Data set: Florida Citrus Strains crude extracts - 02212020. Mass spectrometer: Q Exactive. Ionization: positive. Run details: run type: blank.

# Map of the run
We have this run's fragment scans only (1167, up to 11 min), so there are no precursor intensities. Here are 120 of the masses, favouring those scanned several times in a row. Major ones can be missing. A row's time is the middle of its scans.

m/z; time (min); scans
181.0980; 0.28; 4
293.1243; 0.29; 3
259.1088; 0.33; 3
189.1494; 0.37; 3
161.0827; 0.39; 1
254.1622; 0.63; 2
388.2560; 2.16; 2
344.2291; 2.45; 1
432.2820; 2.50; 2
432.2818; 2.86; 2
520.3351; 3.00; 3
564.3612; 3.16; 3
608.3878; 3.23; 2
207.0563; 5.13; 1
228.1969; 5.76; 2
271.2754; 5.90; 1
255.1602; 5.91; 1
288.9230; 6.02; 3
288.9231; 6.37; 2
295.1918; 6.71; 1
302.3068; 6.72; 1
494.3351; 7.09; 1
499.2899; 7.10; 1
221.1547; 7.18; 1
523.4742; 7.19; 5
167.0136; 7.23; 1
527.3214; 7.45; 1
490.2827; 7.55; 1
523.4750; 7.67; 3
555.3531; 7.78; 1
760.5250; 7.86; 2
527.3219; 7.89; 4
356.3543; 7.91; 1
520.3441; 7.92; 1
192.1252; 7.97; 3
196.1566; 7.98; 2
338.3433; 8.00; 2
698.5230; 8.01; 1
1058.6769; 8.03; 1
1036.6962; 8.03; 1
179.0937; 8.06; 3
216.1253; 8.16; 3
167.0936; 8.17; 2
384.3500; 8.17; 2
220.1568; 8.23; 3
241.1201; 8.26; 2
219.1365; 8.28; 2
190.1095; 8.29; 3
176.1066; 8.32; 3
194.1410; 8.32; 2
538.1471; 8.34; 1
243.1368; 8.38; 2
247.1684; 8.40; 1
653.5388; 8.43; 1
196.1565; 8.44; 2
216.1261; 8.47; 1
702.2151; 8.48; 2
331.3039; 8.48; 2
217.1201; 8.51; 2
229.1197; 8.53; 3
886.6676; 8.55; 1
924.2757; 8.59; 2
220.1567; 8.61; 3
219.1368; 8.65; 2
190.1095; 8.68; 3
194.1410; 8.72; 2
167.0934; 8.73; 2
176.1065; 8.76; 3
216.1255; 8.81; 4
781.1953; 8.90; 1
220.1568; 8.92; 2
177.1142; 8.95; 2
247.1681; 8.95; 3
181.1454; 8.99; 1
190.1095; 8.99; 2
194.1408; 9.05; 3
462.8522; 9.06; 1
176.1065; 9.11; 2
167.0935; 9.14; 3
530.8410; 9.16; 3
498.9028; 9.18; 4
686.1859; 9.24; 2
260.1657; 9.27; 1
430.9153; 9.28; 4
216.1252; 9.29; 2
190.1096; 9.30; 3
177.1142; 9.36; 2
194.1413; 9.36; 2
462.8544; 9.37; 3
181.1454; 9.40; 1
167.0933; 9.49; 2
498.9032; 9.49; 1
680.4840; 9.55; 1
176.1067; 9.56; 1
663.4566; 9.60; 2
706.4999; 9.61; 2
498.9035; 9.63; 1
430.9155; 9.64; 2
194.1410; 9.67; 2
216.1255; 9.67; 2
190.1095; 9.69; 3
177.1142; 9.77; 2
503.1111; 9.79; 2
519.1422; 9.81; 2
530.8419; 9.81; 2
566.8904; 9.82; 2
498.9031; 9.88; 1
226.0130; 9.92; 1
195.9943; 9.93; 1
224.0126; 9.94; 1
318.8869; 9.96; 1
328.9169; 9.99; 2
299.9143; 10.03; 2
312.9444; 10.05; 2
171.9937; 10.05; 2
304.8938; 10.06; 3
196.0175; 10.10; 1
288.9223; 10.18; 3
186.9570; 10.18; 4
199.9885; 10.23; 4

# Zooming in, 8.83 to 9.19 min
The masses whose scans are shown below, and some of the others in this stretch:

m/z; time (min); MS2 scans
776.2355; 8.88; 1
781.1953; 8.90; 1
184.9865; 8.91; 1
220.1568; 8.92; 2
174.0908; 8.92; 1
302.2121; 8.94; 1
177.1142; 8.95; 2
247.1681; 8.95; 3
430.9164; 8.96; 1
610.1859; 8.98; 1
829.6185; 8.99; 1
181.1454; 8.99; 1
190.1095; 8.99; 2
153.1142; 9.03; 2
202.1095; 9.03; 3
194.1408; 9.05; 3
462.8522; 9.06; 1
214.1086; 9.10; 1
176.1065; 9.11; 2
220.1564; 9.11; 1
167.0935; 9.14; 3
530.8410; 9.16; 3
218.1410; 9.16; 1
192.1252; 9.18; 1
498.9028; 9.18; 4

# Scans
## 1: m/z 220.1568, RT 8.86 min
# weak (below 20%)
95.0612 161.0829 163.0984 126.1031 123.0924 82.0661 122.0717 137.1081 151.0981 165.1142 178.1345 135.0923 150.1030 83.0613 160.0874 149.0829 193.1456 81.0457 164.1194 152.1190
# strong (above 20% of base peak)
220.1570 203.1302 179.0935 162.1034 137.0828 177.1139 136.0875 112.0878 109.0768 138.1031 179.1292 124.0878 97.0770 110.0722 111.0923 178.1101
Losses from the precursor: NH3 to 203.1302, HCN to 193.1456, C3H6 to 178.1101, C3H9N to 161.0829. Tentative composition C11H18N5+. Estimated probability 0.52.

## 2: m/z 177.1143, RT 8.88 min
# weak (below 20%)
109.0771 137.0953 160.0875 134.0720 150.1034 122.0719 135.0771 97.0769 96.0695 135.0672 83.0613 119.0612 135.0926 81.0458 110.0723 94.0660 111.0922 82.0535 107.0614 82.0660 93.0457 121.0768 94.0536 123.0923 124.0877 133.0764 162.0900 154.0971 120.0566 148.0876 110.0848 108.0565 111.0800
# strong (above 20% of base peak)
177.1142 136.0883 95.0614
Ion formula C9H13N4+; adduct and structure open. Estimated probability 1.00.

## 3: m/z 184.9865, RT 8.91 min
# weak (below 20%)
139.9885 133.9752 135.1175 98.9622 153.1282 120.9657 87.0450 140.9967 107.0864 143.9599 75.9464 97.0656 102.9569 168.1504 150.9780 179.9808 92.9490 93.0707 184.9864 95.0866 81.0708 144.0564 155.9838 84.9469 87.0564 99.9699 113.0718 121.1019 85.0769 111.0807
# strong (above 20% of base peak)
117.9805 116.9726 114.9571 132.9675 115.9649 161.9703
Reads as inorganic or metal-containing ion. Estimated probability 0.80.

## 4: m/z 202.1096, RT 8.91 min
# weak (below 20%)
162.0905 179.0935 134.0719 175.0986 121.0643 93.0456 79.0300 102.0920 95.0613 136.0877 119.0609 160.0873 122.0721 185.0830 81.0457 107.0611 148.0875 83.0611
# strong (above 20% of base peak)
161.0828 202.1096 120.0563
Ion formula C10H12N5+; adduct and structure open. Estimated probability 0.99.

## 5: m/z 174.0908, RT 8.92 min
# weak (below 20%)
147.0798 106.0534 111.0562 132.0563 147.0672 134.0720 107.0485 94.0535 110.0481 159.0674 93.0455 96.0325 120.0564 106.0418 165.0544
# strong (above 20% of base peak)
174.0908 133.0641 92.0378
Losses from the precursor: HCN to 147.0798. By mass alone: 147.0672 C7H7N4+, 134.0720 C7H8N3+, 132.0563 C7H6N3+.

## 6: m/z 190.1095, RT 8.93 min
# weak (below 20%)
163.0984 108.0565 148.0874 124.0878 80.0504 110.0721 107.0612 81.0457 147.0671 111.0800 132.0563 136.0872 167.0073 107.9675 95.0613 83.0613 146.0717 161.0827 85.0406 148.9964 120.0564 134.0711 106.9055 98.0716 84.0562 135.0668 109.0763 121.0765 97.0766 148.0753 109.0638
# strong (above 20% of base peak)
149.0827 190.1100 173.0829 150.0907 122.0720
Ion formula C9H12N5+; adduct and structure open. Estimated probability 0.99.

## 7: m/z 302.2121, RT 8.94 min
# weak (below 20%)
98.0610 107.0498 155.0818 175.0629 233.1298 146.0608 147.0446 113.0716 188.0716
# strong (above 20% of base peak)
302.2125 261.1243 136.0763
By mass alone: 136.0763 C8H10NO+, 107.0498 C7H7O+, 98.0610 C5H8NO+. Commonly read as 136.0763 (tyrosine immonium), though other structures fit.

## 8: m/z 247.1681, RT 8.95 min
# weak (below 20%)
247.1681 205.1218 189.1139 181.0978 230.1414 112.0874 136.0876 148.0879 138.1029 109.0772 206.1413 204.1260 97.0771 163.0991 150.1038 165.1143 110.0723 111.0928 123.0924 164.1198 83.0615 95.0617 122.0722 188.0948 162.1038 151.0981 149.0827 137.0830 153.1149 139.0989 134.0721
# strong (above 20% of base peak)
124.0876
Losses from the precursor: C3H6 to 205.1218. Tentative composition C12H19N6+. Another ion of the same compound would help confirm this. Estimated probability 0.89.

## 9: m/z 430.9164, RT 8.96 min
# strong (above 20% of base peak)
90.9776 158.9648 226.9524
Reads as salt cluster ion. Estimated probability 0.84.

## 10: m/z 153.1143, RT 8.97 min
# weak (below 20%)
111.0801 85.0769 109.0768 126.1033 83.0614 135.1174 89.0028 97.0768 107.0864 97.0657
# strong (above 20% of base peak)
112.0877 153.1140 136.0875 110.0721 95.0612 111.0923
Ion formula C7H13N4+; adduct and structure open. Estimated probability 1.00.

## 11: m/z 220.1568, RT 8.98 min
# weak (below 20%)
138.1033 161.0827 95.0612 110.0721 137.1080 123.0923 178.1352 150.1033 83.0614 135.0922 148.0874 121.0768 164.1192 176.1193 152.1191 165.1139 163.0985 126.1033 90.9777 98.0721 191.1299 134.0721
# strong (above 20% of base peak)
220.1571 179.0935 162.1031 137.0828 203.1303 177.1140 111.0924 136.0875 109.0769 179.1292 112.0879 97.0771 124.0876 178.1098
Losses from the precursor: NH3 to 203.1303, C3H6 to 178.1098, C3H9N to 161.0827. Tentative composition C11H18N5+. Estimated probability 0.52.

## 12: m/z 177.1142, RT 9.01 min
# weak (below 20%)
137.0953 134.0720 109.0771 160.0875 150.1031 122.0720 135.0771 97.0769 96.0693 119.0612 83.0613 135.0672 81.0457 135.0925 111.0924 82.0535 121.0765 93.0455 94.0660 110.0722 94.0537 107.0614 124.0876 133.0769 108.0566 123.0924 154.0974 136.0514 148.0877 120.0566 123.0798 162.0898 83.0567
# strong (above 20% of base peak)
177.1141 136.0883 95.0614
Ion formula C9H13N4+; adduct and structure open. Estimated probability 1.00.

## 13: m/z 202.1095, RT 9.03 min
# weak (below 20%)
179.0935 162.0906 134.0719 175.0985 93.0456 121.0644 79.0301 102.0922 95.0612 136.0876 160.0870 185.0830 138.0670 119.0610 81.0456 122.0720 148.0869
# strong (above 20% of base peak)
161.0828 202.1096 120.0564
Ion formula C10H12N5+; adduct and structure open. Estimated probability 0.99.

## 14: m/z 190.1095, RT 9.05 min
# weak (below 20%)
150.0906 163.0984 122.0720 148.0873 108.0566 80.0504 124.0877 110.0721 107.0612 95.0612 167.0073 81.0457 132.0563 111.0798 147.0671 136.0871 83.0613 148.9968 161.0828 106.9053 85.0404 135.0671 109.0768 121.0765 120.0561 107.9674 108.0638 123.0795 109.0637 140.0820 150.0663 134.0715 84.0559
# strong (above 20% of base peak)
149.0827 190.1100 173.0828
Ion formula C9H12N5+; adduct and structure open. Estimated probability 0.99.

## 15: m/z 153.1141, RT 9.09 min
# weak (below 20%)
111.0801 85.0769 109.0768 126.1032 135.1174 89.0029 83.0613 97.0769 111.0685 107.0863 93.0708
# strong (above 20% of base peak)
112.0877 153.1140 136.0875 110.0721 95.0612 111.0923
Ion formula C7H13N4+; adduct and structure open. Estimated probability 1.00.

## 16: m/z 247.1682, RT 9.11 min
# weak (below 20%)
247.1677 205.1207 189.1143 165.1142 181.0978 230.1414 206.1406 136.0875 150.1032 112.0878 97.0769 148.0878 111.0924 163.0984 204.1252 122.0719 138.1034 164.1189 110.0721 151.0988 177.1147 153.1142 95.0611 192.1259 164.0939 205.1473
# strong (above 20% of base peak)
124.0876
Losses from the precursor: C3H6 to 205.1207. Tentative composition C12H19N6+. Another ion of the same compound would help confirm this. Estimated probability 0.86.

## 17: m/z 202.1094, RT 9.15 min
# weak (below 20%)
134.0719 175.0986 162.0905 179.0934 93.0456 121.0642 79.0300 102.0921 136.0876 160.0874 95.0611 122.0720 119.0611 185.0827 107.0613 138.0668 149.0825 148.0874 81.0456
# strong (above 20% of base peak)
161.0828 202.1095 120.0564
Ion formula C10H12N5+; adduct and structure open. Estimated probability 0.99.

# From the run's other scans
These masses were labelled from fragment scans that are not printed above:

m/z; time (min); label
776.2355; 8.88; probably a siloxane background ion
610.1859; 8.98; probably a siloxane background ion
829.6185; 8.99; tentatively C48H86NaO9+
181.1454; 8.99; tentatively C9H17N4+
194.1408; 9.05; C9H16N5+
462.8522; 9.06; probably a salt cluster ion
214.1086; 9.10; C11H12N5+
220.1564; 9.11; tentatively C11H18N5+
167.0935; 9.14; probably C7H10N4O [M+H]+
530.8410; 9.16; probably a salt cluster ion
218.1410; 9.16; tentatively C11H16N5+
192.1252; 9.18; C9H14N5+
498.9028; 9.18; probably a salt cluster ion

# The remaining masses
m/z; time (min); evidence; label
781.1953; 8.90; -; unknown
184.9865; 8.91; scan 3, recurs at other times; probably an inorganic or metal-containing ion (perhaps background, or a peak's tail)
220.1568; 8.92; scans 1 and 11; tentatively C11H18N5+
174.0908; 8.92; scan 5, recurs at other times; unknown (perhaps background, or a peak's tail)
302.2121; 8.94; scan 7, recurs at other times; unknown (perhaps background, or a peak's tail)
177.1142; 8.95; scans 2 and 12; C9H13N4+
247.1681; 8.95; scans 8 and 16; tentatively C12H19N6+
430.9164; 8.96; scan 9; probably a salt cluster ion
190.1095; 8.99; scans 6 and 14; C9H12N5+
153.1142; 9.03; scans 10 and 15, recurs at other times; C7H13N4+ (perhaps background, or a peak's tail)
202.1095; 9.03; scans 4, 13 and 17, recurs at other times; C10H12N5+ (perhaps background, or a peak's tail)
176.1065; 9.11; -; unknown